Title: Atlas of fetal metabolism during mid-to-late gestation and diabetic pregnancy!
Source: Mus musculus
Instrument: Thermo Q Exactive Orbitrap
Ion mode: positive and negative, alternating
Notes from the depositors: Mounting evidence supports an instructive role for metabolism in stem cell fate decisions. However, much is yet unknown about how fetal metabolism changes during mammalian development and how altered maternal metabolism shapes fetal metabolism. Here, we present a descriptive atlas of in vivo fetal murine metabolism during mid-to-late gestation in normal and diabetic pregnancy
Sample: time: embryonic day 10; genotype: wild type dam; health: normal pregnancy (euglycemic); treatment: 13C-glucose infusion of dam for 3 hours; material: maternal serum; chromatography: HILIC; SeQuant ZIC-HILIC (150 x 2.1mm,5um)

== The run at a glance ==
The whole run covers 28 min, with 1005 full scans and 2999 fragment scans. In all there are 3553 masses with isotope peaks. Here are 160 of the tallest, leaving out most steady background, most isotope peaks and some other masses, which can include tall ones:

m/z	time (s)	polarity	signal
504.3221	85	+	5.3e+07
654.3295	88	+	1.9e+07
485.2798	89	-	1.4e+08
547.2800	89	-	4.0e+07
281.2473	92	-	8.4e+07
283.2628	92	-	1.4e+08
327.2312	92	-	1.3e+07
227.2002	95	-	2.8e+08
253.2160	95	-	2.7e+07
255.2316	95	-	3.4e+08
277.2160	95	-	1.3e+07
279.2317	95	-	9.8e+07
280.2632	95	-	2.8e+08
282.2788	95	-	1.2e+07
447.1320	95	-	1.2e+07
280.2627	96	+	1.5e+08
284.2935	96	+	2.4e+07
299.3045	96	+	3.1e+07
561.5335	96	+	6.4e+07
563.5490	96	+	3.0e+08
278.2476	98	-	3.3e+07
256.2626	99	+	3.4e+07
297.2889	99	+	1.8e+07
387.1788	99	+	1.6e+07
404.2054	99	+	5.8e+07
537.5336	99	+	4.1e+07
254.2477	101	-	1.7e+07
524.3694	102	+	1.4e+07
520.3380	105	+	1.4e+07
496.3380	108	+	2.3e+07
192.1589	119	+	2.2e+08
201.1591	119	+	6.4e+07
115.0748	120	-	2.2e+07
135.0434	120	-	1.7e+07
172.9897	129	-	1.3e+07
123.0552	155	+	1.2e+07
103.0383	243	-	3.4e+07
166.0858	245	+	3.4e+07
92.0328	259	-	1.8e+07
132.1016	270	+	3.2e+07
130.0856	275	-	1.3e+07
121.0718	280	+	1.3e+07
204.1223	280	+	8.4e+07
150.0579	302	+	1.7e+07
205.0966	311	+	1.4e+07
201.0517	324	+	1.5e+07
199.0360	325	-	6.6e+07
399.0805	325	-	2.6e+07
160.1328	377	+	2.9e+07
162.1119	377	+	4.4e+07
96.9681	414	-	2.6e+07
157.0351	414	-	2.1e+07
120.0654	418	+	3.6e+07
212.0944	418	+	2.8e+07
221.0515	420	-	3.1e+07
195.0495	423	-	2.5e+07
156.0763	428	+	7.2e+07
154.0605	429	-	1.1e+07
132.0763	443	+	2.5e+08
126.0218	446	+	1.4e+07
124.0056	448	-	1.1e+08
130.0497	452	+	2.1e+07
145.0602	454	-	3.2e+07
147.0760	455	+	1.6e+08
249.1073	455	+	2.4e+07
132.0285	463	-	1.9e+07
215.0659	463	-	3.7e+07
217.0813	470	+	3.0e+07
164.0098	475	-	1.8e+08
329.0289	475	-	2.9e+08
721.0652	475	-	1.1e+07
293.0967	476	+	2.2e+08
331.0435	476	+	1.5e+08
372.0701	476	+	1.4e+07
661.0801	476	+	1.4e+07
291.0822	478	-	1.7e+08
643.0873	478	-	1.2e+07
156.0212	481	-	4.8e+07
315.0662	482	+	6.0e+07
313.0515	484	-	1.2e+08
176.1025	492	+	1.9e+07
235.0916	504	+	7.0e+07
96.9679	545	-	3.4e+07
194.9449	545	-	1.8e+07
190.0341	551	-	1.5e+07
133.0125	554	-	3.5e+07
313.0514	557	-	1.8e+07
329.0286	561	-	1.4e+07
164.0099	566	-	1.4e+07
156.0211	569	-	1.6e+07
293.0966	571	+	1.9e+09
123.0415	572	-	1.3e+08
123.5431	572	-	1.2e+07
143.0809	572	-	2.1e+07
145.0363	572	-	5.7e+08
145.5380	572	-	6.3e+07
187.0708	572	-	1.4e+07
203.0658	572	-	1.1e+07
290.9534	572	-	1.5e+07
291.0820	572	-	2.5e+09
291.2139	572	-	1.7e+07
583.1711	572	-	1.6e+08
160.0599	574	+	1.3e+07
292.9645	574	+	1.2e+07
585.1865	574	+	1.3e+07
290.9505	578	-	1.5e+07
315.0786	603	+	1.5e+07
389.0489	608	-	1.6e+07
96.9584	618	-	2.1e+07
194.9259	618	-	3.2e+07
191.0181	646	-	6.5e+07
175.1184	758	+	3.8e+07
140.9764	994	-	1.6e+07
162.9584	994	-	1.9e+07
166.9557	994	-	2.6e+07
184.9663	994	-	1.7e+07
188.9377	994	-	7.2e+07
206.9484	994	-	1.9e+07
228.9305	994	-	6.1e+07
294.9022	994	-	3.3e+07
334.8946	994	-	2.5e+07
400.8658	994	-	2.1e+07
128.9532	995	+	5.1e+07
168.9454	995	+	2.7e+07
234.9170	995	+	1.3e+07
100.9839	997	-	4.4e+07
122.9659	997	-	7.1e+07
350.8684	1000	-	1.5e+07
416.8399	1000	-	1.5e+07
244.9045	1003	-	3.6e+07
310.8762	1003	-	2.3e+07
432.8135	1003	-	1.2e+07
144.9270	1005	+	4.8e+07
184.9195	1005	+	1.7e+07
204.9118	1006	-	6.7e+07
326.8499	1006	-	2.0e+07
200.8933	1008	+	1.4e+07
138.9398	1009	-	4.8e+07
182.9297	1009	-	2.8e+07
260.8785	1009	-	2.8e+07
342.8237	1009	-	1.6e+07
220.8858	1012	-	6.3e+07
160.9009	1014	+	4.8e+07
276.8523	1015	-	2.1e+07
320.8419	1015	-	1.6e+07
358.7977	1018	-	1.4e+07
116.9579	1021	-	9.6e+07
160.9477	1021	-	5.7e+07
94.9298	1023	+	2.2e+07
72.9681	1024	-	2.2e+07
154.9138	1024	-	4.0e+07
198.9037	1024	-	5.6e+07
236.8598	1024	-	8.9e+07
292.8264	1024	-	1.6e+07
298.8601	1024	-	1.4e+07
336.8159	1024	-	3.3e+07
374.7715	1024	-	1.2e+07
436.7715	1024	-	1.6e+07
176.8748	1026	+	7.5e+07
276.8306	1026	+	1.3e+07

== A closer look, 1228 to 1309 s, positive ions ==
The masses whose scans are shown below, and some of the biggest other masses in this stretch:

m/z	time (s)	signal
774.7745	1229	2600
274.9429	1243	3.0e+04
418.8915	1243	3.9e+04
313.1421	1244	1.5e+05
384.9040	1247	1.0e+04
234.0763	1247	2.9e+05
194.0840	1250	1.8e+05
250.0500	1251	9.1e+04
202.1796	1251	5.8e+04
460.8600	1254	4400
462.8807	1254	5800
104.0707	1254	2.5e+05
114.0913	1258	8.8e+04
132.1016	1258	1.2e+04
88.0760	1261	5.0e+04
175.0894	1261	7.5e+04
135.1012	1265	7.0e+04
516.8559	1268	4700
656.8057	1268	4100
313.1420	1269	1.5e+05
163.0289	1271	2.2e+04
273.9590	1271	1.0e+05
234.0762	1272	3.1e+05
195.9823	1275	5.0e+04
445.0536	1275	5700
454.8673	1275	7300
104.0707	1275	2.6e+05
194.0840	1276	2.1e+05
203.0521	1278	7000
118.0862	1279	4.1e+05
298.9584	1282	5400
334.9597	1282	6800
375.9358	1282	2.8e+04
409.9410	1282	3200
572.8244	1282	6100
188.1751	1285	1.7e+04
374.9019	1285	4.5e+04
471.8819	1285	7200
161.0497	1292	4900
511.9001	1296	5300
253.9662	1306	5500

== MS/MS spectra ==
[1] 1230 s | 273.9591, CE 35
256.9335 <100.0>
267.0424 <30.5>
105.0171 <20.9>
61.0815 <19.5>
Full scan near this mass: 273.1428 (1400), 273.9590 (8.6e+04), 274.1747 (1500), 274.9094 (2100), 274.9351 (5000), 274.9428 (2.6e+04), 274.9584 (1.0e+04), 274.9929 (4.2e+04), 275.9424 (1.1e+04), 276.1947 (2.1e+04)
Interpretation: Tentative composition C9H6Cl2N3OS+. (p = 0.51).
Assigned peaks: 256.9335: C9H3Cl2N2OS+ (NH3 lost)

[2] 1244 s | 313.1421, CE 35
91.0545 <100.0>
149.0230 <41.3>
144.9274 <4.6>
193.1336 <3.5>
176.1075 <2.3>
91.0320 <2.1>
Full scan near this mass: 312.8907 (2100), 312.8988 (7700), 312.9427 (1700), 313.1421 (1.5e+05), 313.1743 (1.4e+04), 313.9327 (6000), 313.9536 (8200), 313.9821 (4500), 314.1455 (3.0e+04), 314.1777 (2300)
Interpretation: [M+H]+ of C19H20O4; probably Benzyl butyl phthalate, CCCCOC(=O)c1ccccc1C(=O)OCc1ccccc1 or a near isomer. (p = 0.86). Class: Benzene and substituted derivatives.
Assigned peaks: 149.0230: C8H5O3+; 91.0545: C7H7+

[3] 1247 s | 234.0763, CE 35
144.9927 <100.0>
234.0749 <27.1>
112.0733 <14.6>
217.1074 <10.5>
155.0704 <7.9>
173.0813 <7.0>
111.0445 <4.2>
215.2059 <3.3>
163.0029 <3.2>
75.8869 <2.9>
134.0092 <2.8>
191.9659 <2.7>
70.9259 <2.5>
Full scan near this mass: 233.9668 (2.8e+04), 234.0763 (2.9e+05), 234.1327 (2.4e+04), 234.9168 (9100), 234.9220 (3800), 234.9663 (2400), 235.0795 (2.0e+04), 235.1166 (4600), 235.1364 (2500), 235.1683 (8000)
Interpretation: Tentatively C[N+](C)(CCO)CCCS(=O)(=O)[O-] (C7H17NO4S, [M+Na]+). (p = 0.59). Class: Organic sulfonic acids and derivatives.
Possible structures for C7H17NO4S [M+Na]+ (probability): C[N+](C)(CCO)CCCS(=O)(=O)[O-]: 0.59; something else: 0.41
Assigned peaks: 234.0749: C7H17NNaO4S+ (precursor); 144.9927: C3H6NaO3S+ (C4H11NO lost); 112.0733: C4H11NNaO+; 111.0445: C6H7O2+

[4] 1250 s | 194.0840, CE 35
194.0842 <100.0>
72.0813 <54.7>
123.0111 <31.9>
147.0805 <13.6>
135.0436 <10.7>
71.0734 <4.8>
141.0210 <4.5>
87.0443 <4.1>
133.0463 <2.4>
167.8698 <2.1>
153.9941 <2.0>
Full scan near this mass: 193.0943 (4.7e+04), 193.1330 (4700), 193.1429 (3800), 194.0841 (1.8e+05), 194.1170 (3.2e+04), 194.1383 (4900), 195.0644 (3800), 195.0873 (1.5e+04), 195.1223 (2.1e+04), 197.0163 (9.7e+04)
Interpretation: Tentative composition C7H16NO3S+. (p = 0.77).
Assigned peaks: 194.0842: C7H16NO3S+ (precursor); 123.0111: C3H7O3S+ (C4H9N lost); 87.0443: C4H7O2+; 72.0813: C4H10N+

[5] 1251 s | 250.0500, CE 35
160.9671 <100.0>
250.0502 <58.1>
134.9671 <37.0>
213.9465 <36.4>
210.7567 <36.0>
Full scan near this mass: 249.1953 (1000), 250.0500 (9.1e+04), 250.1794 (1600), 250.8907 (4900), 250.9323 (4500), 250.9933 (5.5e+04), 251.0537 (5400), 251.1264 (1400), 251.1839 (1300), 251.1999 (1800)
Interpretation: Reads as inorganic or metal-containing ion. (p = 0.65)

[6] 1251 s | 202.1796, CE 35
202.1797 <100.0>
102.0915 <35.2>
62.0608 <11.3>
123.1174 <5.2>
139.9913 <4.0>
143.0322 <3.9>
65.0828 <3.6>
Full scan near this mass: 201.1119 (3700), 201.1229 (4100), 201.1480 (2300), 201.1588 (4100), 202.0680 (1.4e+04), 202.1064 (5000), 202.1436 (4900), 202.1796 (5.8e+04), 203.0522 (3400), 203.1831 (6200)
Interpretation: [M+H]+ of C11H23NO2, probably 4-Hydroxy-1-(2-hydroxyethyl)-2,2,6,6-tetramethylpiperidine, CC1(C)CC(O)CC(C)(C)N1CCO. (p = 0.76). Class: Piperidines.
Possible structures for C11H23NO2 [M+H]+ (probability): 4-Hydroxy-1-(2-hydroxyethyl)-2,2,6,6-tetramethylpiperidine, CC1(C)CC(O)CC(C)(C)N1CCO: 0.76; 1-(2-hydroxyethyl)-2,2,5,6-tetramethylpiperidin-4-ol, CC1C(O)CC(C)(C)N(CCO)C1C: 0.04; 1-(2-hydroxyethyl)-2,2,5,5-tetramethylpiperidin-4-ol, CC1(C)CN(CCO)C(C)(C)CC1O: 0.04; something else: 0.16
Assigned peaks: 202.1797: C11H24NO2+ (precursor); 123.1174: C9H15+; 102.0915: C5H12NO+; 62.0608: C2H8NO+

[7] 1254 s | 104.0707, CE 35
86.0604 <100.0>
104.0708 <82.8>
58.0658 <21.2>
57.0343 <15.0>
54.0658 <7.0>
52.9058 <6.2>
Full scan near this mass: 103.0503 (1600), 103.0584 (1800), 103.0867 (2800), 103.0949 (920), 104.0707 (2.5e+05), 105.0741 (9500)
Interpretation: Tentatively 3-aminoisobutanoic acid, CC(CN)C(=O)O (C4H9NO2, [M+H]+). (p = 0.62).
Possible structures for C4H9NO2 [M+H]+ (probability): 3-aminoisobutanoic acid, CC(CN)C(=O)O: 0.62; something else: 0.38
Assigned peaks: 104.0708: C4H10NO2+ (precursor); 86.0604: C4H8NO+ (H2O lost); 58.0658: C3H8N+ (CH2O2 lost); 57.0343: C3H5O+ (CH5NO lost)

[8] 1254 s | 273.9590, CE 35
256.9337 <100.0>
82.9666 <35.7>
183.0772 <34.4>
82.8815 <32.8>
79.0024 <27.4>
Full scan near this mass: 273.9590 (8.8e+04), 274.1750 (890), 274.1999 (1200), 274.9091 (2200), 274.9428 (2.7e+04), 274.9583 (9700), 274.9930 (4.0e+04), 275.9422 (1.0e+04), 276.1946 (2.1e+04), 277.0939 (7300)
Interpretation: Tentative composition C12H4Cl2FNNa+. A better scan would help confirm this. (p = 0.70)

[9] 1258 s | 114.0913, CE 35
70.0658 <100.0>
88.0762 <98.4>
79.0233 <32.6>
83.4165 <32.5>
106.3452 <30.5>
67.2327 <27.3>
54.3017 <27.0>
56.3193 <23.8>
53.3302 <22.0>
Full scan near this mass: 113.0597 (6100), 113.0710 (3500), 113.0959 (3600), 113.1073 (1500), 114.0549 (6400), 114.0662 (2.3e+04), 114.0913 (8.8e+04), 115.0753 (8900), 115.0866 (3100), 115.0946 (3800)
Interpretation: C6H12NO+; most likely C6H11NO as [M+H]+. No structure assigned. (p = 0.77).
Possible structures for C6H11NO [M+H]+ (probability): 2,4,5-trimethyl-2,5-dihydro-1,3-oxazole, CC1=NC(C)OC1C: 0.26; something else: 0.74
Assigned peaks: 88.0762: C4H10NO+ (C2H2 lost); 70.0658: C4H8N+ (C2H4O lost)

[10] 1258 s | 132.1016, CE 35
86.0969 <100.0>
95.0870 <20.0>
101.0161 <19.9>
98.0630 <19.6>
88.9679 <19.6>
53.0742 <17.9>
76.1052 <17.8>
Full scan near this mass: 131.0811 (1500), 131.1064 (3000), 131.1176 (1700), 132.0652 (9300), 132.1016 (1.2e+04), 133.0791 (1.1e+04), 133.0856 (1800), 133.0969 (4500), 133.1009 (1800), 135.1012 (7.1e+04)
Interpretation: C6H14NO2+; most likely C6H13NO2 as [M+H]+. No structure assigned.

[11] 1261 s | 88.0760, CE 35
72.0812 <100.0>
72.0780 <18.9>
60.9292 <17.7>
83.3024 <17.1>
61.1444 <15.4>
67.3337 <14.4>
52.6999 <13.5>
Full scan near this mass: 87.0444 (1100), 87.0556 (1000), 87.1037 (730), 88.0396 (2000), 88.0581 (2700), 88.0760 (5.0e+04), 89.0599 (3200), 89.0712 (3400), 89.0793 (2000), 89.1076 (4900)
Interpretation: Composition C4H10NO+; not identified further. A better scan would help confirm this.

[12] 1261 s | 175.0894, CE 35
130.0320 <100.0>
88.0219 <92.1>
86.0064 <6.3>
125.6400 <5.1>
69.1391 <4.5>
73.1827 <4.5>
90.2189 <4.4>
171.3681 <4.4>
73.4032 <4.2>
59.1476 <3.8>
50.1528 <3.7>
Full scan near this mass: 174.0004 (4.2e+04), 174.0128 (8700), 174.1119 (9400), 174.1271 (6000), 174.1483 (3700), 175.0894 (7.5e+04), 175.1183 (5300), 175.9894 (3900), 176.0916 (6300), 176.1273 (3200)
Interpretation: Tentatively N,N-dimethylmorpholine-4-carbothioamide, CN(C)C(=S)N1CCOCC1 (C7H14N2OS, [M+H]+). (p = 0.59).
Possible structures for C7H14N2OS [M+H]+ (probability): N,N-dimethylmorpholine-4-carbothioamide, CN(C)C(=S)N1CCOCC1: 0.59; something else: 0.41
Assigned peaks: 130.0320: C5H8NOS+ (C2H7N lost); 88.0219: C3H6NS+ (C4H9NO lost); 86.0064: C3H4NS+ (C4H11NO lost)

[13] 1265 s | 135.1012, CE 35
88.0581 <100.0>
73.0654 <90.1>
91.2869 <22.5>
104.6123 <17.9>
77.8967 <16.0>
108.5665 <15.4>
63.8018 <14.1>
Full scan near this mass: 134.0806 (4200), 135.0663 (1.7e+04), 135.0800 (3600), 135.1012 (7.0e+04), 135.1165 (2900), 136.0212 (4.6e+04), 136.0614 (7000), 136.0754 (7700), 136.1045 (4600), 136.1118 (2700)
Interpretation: C6H15O3+; most likely C6H14O3 as [M+H]+. No structure assigned. Much of the strong signal is not assigned to this ion.

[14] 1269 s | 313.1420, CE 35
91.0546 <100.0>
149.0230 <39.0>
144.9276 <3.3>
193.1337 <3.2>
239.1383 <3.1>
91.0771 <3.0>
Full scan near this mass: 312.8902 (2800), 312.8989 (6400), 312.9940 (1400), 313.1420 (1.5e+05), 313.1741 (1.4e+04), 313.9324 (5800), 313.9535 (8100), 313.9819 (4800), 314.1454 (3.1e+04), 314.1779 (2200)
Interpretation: [M+H]+ of C19H20O4; probably Benzyl butyl phthalate, CCCCOC(=O)c1ccccc1C(=O)OCc1ccccc1 or a near isomer. (p = 0.86). Class: Benzene and substituted derivatives.
Assigned peaks: 149.0230: C8H5O3+; 91.0546: C7H7+

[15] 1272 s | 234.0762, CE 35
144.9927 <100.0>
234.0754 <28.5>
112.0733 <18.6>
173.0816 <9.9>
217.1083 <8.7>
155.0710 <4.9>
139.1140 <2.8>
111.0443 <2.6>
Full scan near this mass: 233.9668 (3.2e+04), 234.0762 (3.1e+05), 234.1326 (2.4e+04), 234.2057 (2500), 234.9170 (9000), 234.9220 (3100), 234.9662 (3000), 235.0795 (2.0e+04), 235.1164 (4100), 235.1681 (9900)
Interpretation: Tentatively C[N+](C)(CCO)CCCS(=O)(=O)[O-] (C7H17NO4S, [M+Na]+). (p = 0.59). Class: Organic sulfonic acids and derivatives.
Possible structures for C7H17NO4S [M+Na]+ (probability): C[N+](C)(CCO)CCCS(=O)(=O)[O-]: 0.59; something else: 0.41
Assigned peaks: 234.0754: C7H17NNaO4S+ (precursor); 144.9927: C3H6NaO3S+ (C4H11NO lost); 112.0733: C4H11NNaO+

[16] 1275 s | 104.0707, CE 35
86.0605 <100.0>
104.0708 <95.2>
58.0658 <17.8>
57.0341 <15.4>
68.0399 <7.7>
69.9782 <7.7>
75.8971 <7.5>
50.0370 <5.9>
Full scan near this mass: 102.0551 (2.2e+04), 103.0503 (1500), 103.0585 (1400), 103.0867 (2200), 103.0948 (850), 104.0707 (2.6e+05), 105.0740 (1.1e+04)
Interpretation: Tentatively 3-aminoisobutanoic acid, CC(CN)C(=O)O (C4H9NO2, [M+H]+). (p = 0.62).
Possible structures for C4H9NO2 [M+H]+ (probability): 3-aminoisobutanoic acid, CC(CN)C(=O)O: 0.62; something else: 0.38
Assigned peaks: 104.0708: C4H10NO2+ (precursor); 86.0605: C4H8NO+ (H2O lost); 58.0658: C3H8N+ (CH2O2 lost); 57.0341: C3H5O+ (CH5NO lost)

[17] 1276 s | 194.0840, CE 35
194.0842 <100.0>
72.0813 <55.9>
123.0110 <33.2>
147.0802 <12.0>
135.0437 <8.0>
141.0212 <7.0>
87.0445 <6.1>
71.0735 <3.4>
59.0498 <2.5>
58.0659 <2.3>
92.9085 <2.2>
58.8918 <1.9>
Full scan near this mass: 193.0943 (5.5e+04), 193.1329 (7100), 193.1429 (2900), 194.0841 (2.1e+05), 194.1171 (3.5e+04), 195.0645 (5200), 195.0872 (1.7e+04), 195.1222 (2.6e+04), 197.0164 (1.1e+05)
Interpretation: Tentative composition C7H16NO3S+. (p = 0.77).
Assigned peaks: 194.0842: C7H16NO3S+ (precursor); 123.0110: C3H7O3S+ (C4H9N lost); 87.0445: C4H7O2+; 72.0813: C4H10N+; 59.0498: C3H7O+; 58.0659: C3H8N+

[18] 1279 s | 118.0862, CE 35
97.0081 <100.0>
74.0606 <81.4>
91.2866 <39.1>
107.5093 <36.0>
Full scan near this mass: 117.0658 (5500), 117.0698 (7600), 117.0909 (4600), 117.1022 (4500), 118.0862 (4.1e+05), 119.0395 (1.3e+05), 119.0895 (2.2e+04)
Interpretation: Composition C5H12NO2+; not identified further. A better scan would help confirm this. Much of the strong signal is not assigned to this ion.

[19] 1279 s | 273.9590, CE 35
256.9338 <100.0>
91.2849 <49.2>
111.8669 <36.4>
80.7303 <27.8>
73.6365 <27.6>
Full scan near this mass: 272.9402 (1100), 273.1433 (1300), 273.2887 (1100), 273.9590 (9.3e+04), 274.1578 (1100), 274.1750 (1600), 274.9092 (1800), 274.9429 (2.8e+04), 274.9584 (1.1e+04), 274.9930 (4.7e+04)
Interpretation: Tentative composition C12H4Cl2FNNa+. A better scan would help confirm this. Much of the strong signal is not assigned to this ion.

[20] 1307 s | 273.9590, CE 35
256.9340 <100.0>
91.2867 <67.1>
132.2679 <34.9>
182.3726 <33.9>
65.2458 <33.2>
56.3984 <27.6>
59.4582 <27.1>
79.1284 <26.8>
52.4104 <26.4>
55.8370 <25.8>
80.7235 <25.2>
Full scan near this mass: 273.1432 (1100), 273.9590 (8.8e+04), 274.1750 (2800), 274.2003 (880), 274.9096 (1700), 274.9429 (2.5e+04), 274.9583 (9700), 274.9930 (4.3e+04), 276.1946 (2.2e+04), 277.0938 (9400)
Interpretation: Tentative composition C5H6ClN5NaOS2+. A better scan would help confirm this. Much of the strong signal is not assigned to this ion.

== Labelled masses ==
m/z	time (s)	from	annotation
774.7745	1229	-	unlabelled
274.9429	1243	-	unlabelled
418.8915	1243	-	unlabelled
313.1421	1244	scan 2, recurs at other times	likely Benzyl butyl phthalate or an isomer, C19H20O4 [M+H]+, usually a lab contaminant (perhaps background, or a peak's tail)
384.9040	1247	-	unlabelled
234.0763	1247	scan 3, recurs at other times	tentatively C[N+](C)(CCO)CCCS(=O)(=O)[O-], C7H17NO4S [M+Na]+, usually a lab contaminant (perhaps background, or a peak's tail)
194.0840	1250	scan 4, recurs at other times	tentatively C7H16NO3S+ (perhaps background, or a peak's tail)
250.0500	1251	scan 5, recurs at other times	probably an inorganic or metal-containing ion (perhaps background, or a peak's tail)
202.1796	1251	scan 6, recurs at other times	likely 4-Hydroxy-1-(2-hydroxyethyl)-2,2,6,6-tetramethylpiperidine, C11H23NO2 [M+H]+, usually a lab contaminant (perhaps background, or a peak's tail)
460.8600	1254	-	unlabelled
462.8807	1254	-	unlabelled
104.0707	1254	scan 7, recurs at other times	tentatively 3-aminoisobutanoic acid, C4H9NO2 [M+H]+ (perhaps background, or a peak's tail)
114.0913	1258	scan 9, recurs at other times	probably C6H11NO [M+H]+ (perhaps background, or a peak's tail)
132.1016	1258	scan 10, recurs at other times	probably C6H13NO2 [M+H]+ (perhaps background, or a peak's tail)
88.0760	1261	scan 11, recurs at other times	probably C4H10NO+ (perhaps background, or a peak's tail)
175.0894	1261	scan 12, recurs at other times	tentatively N,N-dimethylmorpholine-4-carbothioamide, C7H14N2OS [M+H]+ (perhaps background, or a peak's tail)
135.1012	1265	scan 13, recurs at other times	probably C6H14O3 [M+H]+ (the spectrum may be mixed) (perhaps background, or a peak's tail)
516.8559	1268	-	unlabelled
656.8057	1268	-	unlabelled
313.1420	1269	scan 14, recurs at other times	likely Benzyl butyl phthalate or an isomer, C19H20O4 [M+H]+, usually a lab contaminant (perhaps background, or a peak's tail)
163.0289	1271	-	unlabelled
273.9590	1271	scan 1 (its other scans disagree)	tentatively C9H6Cl2N3OS+
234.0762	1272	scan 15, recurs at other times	tentatively C[N+](C)(CCO)CCCS(=O)(=O)[O-], C7H17NO4S [M+Na]+, usually a lab contaminant (perhaps background, or a peak's tail)
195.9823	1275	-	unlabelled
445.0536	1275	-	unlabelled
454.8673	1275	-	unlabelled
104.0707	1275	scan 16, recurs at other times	tentatively 3-aminoisobutanoic acid, C4H9NO2 [M+H]+ (perhaps background, or a peak's tail)
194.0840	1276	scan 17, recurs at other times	tentatively C7H16NO3S+ (perhaps background, or a peak's tail)
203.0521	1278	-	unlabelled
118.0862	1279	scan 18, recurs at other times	probably C5H12NO2+ (the spectrum may be mixed) (perhaps background, or a peak's tail)
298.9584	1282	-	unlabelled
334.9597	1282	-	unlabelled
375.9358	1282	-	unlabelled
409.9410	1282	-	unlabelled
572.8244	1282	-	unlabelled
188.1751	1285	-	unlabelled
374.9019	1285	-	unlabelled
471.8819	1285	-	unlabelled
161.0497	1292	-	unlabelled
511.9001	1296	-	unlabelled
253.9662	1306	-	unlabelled